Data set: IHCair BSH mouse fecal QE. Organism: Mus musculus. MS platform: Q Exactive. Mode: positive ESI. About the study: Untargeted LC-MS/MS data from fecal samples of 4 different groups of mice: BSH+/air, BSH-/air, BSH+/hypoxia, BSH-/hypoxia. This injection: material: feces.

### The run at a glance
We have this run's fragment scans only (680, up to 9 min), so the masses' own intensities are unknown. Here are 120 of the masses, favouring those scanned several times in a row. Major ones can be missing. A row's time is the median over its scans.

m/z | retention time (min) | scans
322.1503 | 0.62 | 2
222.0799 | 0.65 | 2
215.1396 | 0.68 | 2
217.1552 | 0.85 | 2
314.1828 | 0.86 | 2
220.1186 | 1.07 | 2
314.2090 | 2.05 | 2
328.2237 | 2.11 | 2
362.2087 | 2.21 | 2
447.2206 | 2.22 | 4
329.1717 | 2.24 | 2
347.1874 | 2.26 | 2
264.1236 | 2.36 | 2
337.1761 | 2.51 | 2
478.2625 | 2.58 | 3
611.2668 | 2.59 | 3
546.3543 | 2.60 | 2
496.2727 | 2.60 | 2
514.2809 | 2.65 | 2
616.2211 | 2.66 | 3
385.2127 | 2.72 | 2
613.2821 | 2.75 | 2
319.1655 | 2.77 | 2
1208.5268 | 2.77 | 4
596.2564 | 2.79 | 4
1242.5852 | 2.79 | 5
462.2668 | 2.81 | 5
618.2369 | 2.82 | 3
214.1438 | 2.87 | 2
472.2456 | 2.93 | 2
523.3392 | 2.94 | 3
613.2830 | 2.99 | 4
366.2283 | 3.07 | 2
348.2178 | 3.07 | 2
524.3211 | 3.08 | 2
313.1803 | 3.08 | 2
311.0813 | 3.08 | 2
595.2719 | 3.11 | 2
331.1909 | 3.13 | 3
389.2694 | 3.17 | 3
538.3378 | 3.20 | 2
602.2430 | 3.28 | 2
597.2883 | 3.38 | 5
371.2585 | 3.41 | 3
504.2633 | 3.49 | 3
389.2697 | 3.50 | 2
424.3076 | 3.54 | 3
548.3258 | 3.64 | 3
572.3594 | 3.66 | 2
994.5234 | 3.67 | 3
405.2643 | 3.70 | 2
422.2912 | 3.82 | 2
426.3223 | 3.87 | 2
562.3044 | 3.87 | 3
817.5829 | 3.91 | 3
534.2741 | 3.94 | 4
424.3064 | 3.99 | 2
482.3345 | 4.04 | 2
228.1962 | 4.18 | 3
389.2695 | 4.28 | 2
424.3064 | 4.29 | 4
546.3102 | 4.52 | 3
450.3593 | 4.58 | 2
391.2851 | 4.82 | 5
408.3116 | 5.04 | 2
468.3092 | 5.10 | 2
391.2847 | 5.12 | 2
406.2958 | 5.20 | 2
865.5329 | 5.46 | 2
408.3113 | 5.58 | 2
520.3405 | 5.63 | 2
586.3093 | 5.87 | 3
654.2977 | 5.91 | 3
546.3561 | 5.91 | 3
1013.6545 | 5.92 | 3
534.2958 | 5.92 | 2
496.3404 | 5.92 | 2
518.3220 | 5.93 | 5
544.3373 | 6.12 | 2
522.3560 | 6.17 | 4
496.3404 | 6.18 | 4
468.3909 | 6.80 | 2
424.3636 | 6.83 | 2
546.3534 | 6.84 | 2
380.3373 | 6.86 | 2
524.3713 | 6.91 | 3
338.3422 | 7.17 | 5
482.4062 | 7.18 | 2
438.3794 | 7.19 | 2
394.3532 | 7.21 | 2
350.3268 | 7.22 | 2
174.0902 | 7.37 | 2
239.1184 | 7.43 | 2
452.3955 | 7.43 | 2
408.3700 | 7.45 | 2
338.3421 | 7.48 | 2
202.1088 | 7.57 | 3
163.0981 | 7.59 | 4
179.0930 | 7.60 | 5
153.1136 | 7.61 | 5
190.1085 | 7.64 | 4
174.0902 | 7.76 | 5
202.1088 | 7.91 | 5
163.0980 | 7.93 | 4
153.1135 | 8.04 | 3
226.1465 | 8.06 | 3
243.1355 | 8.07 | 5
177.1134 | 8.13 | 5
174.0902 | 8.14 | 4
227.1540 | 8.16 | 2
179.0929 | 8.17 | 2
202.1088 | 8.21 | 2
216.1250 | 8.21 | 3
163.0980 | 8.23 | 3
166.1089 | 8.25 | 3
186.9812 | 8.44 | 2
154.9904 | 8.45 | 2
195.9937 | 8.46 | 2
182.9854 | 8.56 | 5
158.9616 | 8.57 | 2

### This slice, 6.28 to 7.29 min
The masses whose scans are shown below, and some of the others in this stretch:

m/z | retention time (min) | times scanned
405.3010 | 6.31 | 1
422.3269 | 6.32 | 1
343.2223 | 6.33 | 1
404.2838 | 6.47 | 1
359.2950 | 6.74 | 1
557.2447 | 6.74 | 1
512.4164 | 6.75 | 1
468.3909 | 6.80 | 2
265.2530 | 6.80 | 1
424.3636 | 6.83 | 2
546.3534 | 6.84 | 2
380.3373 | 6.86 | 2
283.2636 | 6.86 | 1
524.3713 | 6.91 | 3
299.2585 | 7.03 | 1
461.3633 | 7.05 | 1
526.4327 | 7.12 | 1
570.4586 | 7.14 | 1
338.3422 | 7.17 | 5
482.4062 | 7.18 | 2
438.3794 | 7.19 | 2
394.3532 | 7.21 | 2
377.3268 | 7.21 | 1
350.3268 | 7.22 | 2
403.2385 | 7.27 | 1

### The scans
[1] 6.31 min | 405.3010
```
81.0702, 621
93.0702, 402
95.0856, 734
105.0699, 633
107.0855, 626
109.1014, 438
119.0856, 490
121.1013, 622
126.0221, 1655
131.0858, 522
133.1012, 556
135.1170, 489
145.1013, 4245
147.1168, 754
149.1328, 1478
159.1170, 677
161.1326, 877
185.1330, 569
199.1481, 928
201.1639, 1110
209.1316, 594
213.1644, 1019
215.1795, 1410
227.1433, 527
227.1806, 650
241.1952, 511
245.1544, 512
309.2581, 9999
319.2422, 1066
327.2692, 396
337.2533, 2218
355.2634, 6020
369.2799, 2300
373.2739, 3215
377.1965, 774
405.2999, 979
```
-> [M+H]+ of methyl (3alpha)-3-hydroxy-12-oxocholan-24-oate (C25H40O4); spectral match. C12CCC3CC(O)CCC3(C)C1CC(=O)C1(C)C(C(C)CCC(=O)OC)CCC21. (Lipids and lipid-like molecules > Steroids and steroid derivatives).
Peak assignments:
- m/z 405.2999 precursor
- m/z 373.2739 C24H37O3+ (loss of CH4O)
- m/z 369.2799 C25H37O2+ (loss of 2 H2O)
- m/z 355.2634 C24H35O2+
- m/z 337.2533 C24H33O+
- m/z 327.2692 C23H35O+ (loss of C2H6O3)
- m/z 319.2422 C24H31+
- m/z 309.2581 C23H33+
- m/z 245.1544 C16H21O2+
- m/z 241.1952 C18H25+
- m/z 227.1806 C17H23+
- m/z 215.1795 C16H23+
- m/z 213.1644 C16H21+
- m/z 201.1639 C15H21+
- m/z 199.1481 C15H19+
- m/z 185.1330 C14H17+
- m/z 161.1326 C12H17+
- m/z 159.1170 C12H15+
- m/z 149.1328 C11H17+
- m/z 147.1168 C11H15+
- m/z 145.1013 C11H13+
- m/z 135.1170 C10H15+
- m/z 133.1012 C10H13+
- m/z 131.0858 C10H11+
- m/z 121.1013 C9H13+
- m/z 119.0856 C9H11+
- m/z 109.1014 C8H13+
- m/z 107.0855 C8H11+
- m/z 105.0699 C8H9+
- m/z 95.0856 C7H11+
- m/z 93.0702 C7H9+
- m/z 81.0702 C6H9+

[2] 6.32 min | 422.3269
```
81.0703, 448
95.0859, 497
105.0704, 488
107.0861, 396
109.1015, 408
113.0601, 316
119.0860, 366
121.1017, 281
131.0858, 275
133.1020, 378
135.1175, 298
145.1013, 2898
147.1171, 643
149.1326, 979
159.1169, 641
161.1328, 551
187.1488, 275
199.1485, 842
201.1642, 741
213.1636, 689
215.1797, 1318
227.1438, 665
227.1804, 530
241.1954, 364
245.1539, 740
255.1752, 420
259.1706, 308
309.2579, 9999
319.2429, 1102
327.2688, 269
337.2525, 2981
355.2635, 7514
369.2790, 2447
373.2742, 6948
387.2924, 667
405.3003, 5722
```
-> Appears at about the same time as scan 1, and together they fit one molecule, C25H40O4, as [M+H]+ there and [M+NH4]+ here. The ion is then C25H44NO4+.
Peak assignments:
- m/z 405.3003 C25H41O4+ (loss of NH3)
- m/z 373.2742 C24H37O3+
- m/z 369.2790 C25H37O2+ (loss of 2 H2O + NH3)
- m/z 355.2635 C24H35O2+
- m/z 337.2525 C24H33O+
- m/z 319.2429 C24H31+
- m/z 309.2579 C23H33+
- m/z 227.1804 C17H23+
- m/z 227.1438 C16H19O+
- m/z 215.1797 C16H23+
- m/z 213.1636 C16H21+
- m/z 201.1642 C15H21+
- m/z 199.1485 C15H19+
- m/z 161.1328 C12H17+
- m/z 159.1169 C12H15+
- m/z 149.1326 C11H17+
- m/z 147.1171 C11H15+
- m/z 145.1013 C11H13+
- m/z 109.1015 C8H13+
- m/z 105.0704 C8H9+
- m/z 95.0859 C7H11+
- m/z 81.0703 C6H9+

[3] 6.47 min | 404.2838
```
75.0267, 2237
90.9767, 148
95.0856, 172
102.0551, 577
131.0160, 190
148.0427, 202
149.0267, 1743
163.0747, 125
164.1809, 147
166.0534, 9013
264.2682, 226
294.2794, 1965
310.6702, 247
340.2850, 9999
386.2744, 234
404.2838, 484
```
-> Likely formula C21H41NO4S ([M+H]+, ion C21H42NO4S+). (p = 0.99). Likely class: Carboxylic acids and derivatives.
Possible structures for C21H41NO4S [M+H]+ (probability):
- 0.14 2-(hexadecanoylamino)-4-methylsulfinylbutanoic acid, CCCCCCCCCCCCCCCC(=O)NC(CCS(C)=O)C(=O)O (in silico)
- 0.86 other
Peak assignments:
- m/z 404.2838 precursor
- m/z 340.2850 C20H38NO3+ (loss of CH4OS)
- m/z 294.2794 C19H36NO+
- m/z 166.0534 C5H12NO3S+
- m/z 149.0267 C5H9O3S+
- m/z 102.0551 C4H8NO2+
- m/z 75.0267 C3H7S+

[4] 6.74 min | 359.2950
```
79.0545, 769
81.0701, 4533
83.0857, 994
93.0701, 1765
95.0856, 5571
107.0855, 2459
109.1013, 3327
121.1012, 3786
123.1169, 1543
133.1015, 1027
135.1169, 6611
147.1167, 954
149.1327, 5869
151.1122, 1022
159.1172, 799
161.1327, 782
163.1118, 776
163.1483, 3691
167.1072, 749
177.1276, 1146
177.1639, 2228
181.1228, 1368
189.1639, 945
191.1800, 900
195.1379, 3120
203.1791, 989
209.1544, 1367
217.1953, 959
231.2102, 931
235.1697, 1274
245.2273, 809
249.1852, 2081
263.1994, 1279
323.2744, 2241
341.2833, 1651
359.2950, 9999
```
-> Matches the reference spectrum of Lithocholic acid. Formula C24H40O3, ion [M+H-H2O]+, structure CC(CCC(=O)O)C1CCC2C3CCC4CC(O)CCC4(C)C3CCC12C. Class: Lipids and lipid-like molecules / Steroids and steroid derivatives.
Peak assignments:
- m/z 359.2950 precursor
- m/z 341.2833 C24H37O+ (loss of H2O)
- m/z 323.2744 C24H35+ (loss of 2 H2O)
- m/z 249.1852 C16H25O2+
- m/z 245.2273 C18H29+
- m/z 235.1697 C15H23O2+
- m/z 231.2102 C17H27+
- m/z 217.1953 C16H25+
- m/z 209.1544 C13H21O2+
- m/z 203.1791 C15H23+
- m/z 195.1379 C12H19O2+
- m/z 191.1800 C14H23+
- m/z 189.1639 C14H21+
- m/z 181.1228 C11H17O2+
- m/z 177.1639 C13H21+
- m/z 177.1276 C12H17O+
- m/z 167.1072 C10H15O2+
- m/z 163.1483 C12H19+
- m/z 163.1118 C11H15O+
- m/z 161.1327 C12H17+
- m/z 159.1172 C12H15+
- m/z 151.1122 C10H15O+
- m/z 149.1327 C11H17+
- m/z 147.1167 C11H15+
- m/z 135.1169 C10H15+
- m/z 133.1015 C10H13+
- m/z 123.1169 C9H15+
- m/z 121.1012 C9H13+
- m/z 109.1013 C8H13+
- m/z 107.0855 C8H11+
- m/z 95.0856 C7H11+
- m/z 93.0701 C7H9+
- m/z 83.0857 C6H11+
- m/z 81.0701 C6H9+
- m/z 79.0545 C6H7+

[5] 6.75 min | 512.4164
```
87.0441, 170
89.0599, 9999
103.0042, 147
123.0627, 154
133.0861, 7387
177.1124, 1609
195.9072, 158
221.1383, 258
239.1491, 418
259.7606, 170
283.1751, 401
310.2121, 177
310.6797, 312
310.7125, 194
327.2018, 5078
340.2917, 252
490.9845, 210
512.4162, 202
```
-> Likely formula C26H54O8 ([M+NH4]+, ion C26H58NO8+). (p = 0.96). Likely class: Organooxygen compounds.
Peak assignments:
- m/z 512.4162 precursor
- m/z 327.2018 C14H31O8+
- m/z 283.1751 C12H27O7+
- m/z 239.1491 C10H23O6+
- m/z 177.1124 C8H17O4+
- m/z 133.0861 C6H13O3+
- m/z 89.0599 C4H9O2+

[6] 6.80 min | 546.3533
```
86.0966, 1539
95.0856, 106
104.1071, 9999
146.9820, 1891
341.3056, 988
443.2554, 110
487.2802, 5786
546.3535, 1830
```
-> LPC 18:0, C26H54NO7P, [M+Na]+ (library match). (lysophosphatidylcholine).
Peak assignments:
- m/z 546.3535 precursor
- m/z 487.2802 C23H45NaO7P+ (loss of C3H9N)
- m/z 443.2554 C21H41NaO6P+
- m/z 341.3056 C21H41O3+
- m/z 146.9820 C2H5NaO4P+
- m/z 104.1071 C5H14NO+
- m/z 95.0856 C7H11+
- m/z 86.0966 C5H12N+

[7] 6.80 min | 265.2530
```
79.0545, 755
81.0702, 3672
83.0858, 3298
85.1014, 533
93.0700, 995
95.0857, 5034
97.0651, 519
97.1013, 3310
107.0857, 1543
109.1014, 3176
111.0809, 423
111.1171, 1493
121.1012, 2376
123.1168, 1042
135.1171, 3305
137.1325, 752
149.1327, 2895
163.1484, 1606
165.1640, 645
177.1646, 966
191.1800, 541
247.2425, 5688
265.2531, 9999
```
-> Ion formula C18H33O+; adduct and structure open. (p = 1.00). Likely class: Fatty Acyls.
Peak assignments:
- m/z 265.2531 precursor
- m/z 247.2425 C18H31+ (loss of H2O)
- m/z 191.1800 C14H23+ (loss of C4H10O)
- m/z 177.1646 C13H21+ (loss of C5H12O)
- m/z 165.1640 C12H21+
- m/z 163.1484 C12H19+
- m/z 149.1327 C11H17+
- m/z 137.1325 C10H17+
- m/z 135.1171 C10H15+
- m/z 123.1168 C9H15+
- m/z 121.1012 C9H13+
- m/z 111.1171 C8H15+
- m/z 111.0809 C7H11O+
- m/z 109.1014 C8H13+
- m/z 107.0857 C8H11+
- m/z 97.1013 C7H13+
- m/z 97.0651 C6H9O+
- m/z 95.0857 C7H11+
- m/z 93.0700 C7H9+
- m/z 85.1014 C6H13+
- m/z 83.0858 C6H11+
- m/z 81.0702 C6H9+
- m/z 79.0545 C6H7+

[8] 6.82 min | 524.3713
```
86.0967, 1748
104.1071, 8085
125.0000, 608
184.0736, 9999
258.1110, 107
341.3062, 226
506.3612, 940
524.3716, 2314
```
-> Appears at about the same time as scan 6, and the two masses fit one molecule, C26H54NO7P, as [M+Na]+ there and [M+H]+ here. lysophosphatidylcholine; LPC 18:0; C26H54NO7P; [M+H]+. The spectrum gives chain length, not branching or attachment site.
Peak assignments:
- m/z 524.3716 precursor
- m/z 506.3612 C26H53NO6P+ (loss of H2O)
- m/z 184.0736 C5H15NO4P+
- m/z 125.0000 C2H6O4P+
- m/z 104.1071 C5H14NO+
- m/z 86.0967 C5H12N+

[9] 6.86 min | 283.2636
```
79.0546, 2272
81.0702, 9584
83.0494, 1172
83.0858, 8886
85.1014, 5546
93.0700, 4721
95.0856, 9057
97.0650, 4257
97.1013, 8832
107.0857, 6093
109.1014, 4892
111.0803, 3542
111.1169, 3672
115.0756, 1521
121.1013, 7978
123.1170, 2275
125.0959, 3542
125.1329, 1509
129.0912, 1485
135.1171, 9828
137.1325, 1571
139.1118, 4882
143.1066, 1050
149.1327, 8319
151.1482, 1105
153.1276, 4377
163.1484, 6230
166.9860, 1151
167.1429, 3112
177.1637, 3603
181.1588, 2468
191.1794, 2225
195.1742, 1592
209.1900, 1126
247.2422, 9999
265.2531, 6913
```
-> Ion formula C18H35O2+; adduct and structure open. (p = 1.00).
Peak assignments:
- m/z 265.2531 C18H33O+ (loss of H2O)
- m/z 247.2422 C18H31+ (loss of 2 H2O)
- m/z 209.1900 C14H25O+ (loss of C4H10O)
- m/z 195.1742 C13H23O+ (loss of C5H12O)
- m/z 181.1588 C12H21O+
- m/z 167.1429 C11H19O+
- m/z 153.1276 C10H17O+
- m/z 151.1482 C11H19+
- m/z 149.1327 C11H17+
- m/z 143.1066 C8H15O2+
- m/z 139.1118 C9H15O+
- m/z 137.1325 C10H17+
- m/z 135.1171 C10H15+
- m/z 129.0912 C7H13O2+
- m/z 125.1329 C9H17+
- m/z 125.0959 C8H13O+
- m/z 123.1170 C9H15+
- m/z 121.1013 C9H13+
- m/z 115.0756 C6H11O2+
- m/z 111.1169 C8H15+
- m/z 111.0803 C7H11O+
- m/z 109.1014 C8H13+
- m/z 107.0857 C8H11+
- m/z 97.1013 C7H13+
- m/z 97.0650 C6H9O+
- m/z 95.0856 C7H11+
- m/z 93.0700 C7H9+
- m/z 85.1014 C6H13+
- m/z 83.0858 C6H11+
- m/z 83.0494 C5H7O+
- m/z 81.0702 C6H9+
- m/z 79.0546 C6H7+

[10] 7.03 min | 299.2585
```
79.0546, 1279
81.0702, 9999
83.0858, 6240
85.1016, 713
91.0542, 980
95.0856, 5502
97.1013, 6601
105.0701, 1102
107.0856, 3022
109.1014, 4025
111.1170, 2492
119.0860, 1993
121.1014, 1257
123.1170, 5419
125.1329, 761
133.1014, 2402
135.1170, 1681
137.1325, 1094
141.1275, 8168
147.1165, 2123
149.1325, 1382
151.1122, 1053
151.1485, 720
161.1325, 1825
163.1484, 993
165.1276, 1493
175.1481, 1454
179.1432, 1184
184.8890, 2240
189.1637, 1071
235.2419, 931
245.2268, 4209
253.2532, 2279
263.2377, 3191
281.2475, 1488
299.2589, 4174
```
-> Ion formula C18H35O3+; adduct and structure open. (p = 1.00).
Peak assignments:
- m/z 299.2589 precursor
- m/z 281.2475 C18H33O2+ (loss of H2O)
- m/z 263.2377 C18H31O+ (loss of 2 H2O)
- m/z 253.2532 C17H33O+ (loss of CH2O2)
- m/z 245.2268 C18H29+ (loss of 3 H2O)
- m/z 235.2419 C17H31+ (loss of CH2O2 + H2O)
- m/z 163.1484 C12H19+
- m/z 161.1325 C12H17+
- m/z 151.1485 C11H19+
- m/z 151.1122 C10H15O+
- m/z 149.1325 C11H17+
- m/z 147.1165 C11H15+
- m/z 141.1275 C9H17O+
- m/z 137.1325 C10H17+
- m/z 135.1170 C10H15+
- m/z 133.1014 C10H13+
- m/z 125.1329 C9H17+
- m/z 123.1170 C9H15+
- m/z 121.1014 C9H13+
- m/z 119.0860 C9H11+
- m/z 111.1170 C8H15+
- m/z 109.1014 C8H13+
- m/z 107.0856 C8H11+
- m/z 105.0701 C8H9+
- m/z 97.1013 C7H13+
- m/z 95.0856 C7H11+
- m/z 91.0542 C7H7+
- m/z 85.1016 C6H13+
- m/z 83.0858 C6H11+
- m/z 81.0702 C6H9+
- m/z 79.0546 C6H7+

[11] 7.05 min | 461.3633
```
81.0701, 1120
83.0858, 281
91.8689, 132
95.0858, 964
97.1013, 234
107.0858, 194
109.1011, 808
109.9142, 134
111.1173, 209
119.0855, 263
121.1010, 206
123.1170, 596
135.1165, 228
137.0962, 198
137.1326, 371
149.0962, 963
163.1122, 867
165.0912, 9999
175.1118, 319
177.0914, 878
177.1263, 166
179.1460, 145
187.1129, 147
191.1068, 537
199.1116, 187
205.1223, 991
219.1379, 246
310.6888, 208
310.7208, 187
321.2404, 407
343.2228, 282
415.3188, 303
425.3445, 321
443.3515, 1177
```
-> Ion formula C29H49O4+; adduct and structure open. (p = 1.00). Likely class: Prenol lipids.
Peak assignments:
- m/z 443.3515 C29H47O3+ (loss of H2O)
- m/z 205.1223 C13H17O2+
- m/z 191.1068 C12H15O2+
- m/z 177.0914 C11H13O2+
- m/z 165.0912 C10H13O2+
- m/z 163.1122 C11H15O+
- m/z 149.0962 C10H13O+
- m/z 123.1170 C9H15+
- m/z 109.1011 C8H13+
- m/z 95.0858 C7H11+
- m/z 81.0701 C6H9+

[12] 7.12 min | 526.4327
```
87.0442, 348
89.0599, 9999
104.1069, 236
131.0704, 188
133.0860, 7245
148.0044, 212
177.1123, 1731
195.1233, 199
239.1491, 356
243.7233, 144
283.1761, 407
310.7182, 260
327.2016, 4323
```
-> Likely formula C27H56O8 ([M+NH4]+, ion C27H60NO8+). (p = 0.99). Likely class: Organooxygen compounds.
Possible structures for C27H56O8 [M+NH4]+ (probability):
- 0.19 CCCCCCCCCCCCCOCCOCCOCCOCCOCCOCCOCCO
- 0.10 CCCCCCCCCCCC(C)OCCOCCOCCOCCOCCOCCOCCO (in silico)
- 0.71 other
Peak assignments:
- m/z 327.2016 C14H31O8+
- m/z 283.1761 C12H27O7+

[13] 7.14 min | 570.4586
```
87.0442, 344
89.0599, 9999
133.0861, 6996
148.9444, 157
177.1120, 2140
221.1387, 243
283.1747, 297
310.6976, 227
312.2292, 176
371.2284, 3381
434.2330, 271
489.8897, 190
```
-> Likely formula C29H60O9 ([M+NH4]+, ion C29H64NO9+). (p = 0.96). Likely class: Organooxygen compounds.
Possible structures for C29H60O9 [M+NH4]+ (probability):
- 0.26 CCCCCCCCCCCC(C)OCCOCCOCCOCCOCCOCCOCCOCCO
- 0.14 CCCCCCCCCCCCCOCCOCCOCCOCCOCCOCCOCCOCCO
- 0.04 CCCCCCCCCCC(CC)OCCOCCOCCOCCOCCOCCOCCOCCO (in silico)
- 0.03 CCCCCCC(CCCCCC)OCCOCCOCCOCCOCCOCCOCCOCCO (in silico)
- 0.53 other
Peak assignments:
- m/z 371.2284 C16H35O9+
- m/z 177.1120 C8H17O4+
- m/z 133.0861 C6H13O3+
- m/z 89.0599 C4H9O2+

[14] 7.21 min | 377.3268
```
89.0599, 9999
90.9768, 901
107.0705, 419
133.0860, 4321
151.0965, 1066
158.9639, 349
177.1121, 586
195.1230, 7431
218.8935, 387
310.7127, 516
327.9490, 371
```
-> Likely formula C21H44O5 ([M+H]+, ion C21H45O5+). (p = 0.98). Likely class: Organooxygen compounds.
Possible structures for C21H44O5 [M+H]+ (probability):
- 0.46 2-[2-[2-(2-tridecoxyethoxy)ethoxy]ethoxy]ethanol, CCCCCCCCCCCCCOCCOCCOCCOCCO
- 0.03 2-[2-[2-[2-(11-methyldodecoxy)ethoxy]ethoxy]ethoxy]ethanol, CC(C)CCCCCCCCCCOCCOCCOCCOCCO
- 0.51 other
Peak assignments:
- m/z 195.1230 C8H19O5+
- m/z 151.0965 C6H15O4+
- m/z 107.0705 C4H11O3+

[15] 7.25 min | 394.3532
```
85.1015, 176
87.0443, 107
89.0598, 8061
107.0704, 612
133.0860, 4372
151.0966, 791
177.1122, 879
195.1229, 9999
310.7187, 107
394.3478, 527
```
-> Appears at about the same time as scan 14, and the two masses fit one molecule, C21H44O5, as [M+H]+ there and [M+NH4]+ here. That would make the ion C21H48NO5+.
Possible structures for C21H44O5 [M+NH4]+ (probability):
- 0.13 2-[2-[2-(2-tridecoxyethoxy)ethoxy]ethoxy]ethanol, CCCCCCCCCCCCCOCCOCCOCCOCCO
- 0.06 2-[2-[2-(2-tridecan-7-yloxyethoxy)ethoxy]ethoxy]ethanol, CCCCCCC(CCCCCC)OCCOCCOCCOCCO
- 0.04 CCCCCCCCCCCC(C)OCCOCCOCCOCCO (in silico)
- 0.77 other
Peak assignments:
- m/z 195.1229 C8H19O5+
- m/z 151.0966 C6H15O4+
- m/z 107.0704 C4H11O3+

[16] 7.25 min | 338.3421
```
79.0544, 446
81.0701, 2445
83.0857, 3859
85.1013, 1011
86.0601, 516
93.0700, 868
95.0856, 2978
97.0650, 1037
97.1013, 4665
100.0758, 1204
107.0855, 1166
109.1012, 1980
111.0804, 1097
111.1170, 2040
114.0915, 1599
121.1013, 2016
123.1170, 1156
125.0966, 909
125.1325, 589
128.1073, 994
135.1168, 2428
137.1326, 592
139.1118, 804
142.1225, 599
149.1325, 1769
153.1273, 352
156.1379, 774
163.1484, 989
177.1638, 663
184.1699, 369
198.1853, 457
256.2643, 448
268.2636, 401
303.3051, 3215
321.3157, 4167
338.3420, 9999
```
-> Lipid FA 22:1 amide (C22H43NO, [M+H]+), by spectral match. Class: fatty acid amide.
Peak assignments:
- m/z 338.3420 precursor
- m/z 321.3157 C22H41O+ (loss of NH3)
- m/z 303.3051 C22H39+ (loss of H2O + NH3)
- m/z 268.2636 C17H34NO+ (loss of C5H10)
- m/z 198.1853 C12H24NO+
- m/z 184.1699 C11H22NO+
- m/z 177.1638 C13H21+
- m/z 163.1484 C12H19+
- m/z 156.1379 C9H18NO+
- m/z 153.1273 C10H17O+
- m/z 149.1325 C11H17+
- m/z 142.1225 C8H16NO+
- m/z 139.1118 C9H15O+
- m/z 137.1326 C10H17+
- m/z 135.1168 C10H15+
- m/z 128.1073 C7H14NO+
- m/z 125.1325 C9H17+
- m/z 125.0966 C8H13O+
- m/z 123.1170 C9H15+
- m/z 121.1013 C9H13+
- m/z 114.0915 C6H12NO+
- m/z 111.1170 C8H15+
- m/z 111.0804 C7H11O+
- m/z 109.1012 C8H13+
- m/z 107.0855 C8H11+
- m/z 100.0758 C5H10NO+
- m/z 97.1013 C7H13+
- m/z 97.0650 C6H9O+
- m/z 95.0856 C7H11+
- m/z 93.0700 C7H9+
- m/z 86.0601 C4H8NO+
- m/z 85.1013 C6H13+
- m/z 83.0857 C6H11+
- m/z 81.0701 C6H9+

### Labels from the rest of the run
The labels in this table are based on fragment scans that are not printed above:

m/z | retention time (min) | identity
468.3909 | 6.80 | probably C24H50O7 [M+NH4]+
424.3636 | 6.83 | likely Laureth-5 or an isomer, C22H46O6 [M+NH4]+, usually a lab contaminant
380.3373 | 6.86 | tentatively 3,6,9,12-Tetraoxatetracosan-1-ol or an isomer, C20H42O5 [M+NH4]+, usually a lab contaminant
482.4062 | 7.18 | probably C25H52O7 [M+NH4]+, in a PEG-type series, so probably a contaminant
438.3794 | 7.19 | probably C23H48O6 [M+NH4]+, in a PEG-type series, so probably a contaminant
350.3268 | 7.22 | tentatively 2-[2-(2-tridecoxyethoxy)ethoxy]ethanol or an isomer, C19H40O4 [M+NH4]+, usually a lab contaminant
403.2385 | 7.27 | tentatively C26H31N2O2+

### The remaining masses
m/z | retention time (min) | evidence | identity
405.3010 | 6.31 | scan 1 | putatively methyl (3alpha)-3-hydroxy-12-oxocholan-24-oate, C25H40O4 [M+H]+
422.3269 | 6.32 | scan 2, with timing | probably [M+NH4]+ of the molecule that gives 405.3010 (C25H40O4)
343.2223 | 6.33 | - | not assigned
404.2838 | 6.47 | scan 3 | probably C21H41NO4S [M+H]+
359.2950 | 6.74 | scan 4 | putatively Lithocholic acid, C24H40O3 [M+H-H2O]+
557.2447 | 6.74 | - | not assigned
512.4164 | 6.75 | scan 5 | probably C26H54O8 [M+NH4]+
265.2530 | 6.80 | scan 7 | C18H33O+
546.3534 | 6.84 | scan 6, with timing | probably [M+Na]+ of the molecule that gives 524.3713 (LPC 18:0)
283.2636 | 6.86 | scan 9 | C18H35O2+
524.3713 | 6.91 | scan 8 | LPC 18:0, C26H54NO7P [M+H]+
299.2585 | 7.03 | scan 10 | C18H35O3+
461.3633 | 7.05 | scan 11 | C29H49O4+
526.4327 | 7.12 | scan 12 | probably C27H56O8 [M+NH4]+, in a PEG-type series, so probably a contaminant
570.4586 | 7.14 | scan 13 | probably C29H60O9 [M+NH4]+, in a PEG-type series, so probably a contaminant
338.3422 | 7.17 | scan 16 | putatively FA 22:1 amide, C22H43NO [M+H]+, usually a lab contaminant
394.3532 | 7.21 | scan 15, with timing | probably [M+NH4]+ of the molecule that gives 377.3268 (C21H44O5)
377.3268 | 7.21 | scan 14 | probably C21H44O5 [M+H]+

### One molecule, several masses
- At 6.31 min, 2 masses probably come from one molecule, putatively methyl (3alpha)-3-hydroxy-12-oxocholan-24-oate (C25H40O4): 405.3010 [M+H]+ and 422.3269 [M+NH4]+.
- At 6.91 min, 2 masses probably come from one molecule, LPC 18:0 (C26H54NO7P): 524.3713 [M+H]+ and 546.3534 [M+Na]+.
- At 7.21 min, 2 masses probably come from one molecule, C21H44O5: 377.3268 [M+H]+ and 394.3532 [M+NH4]+.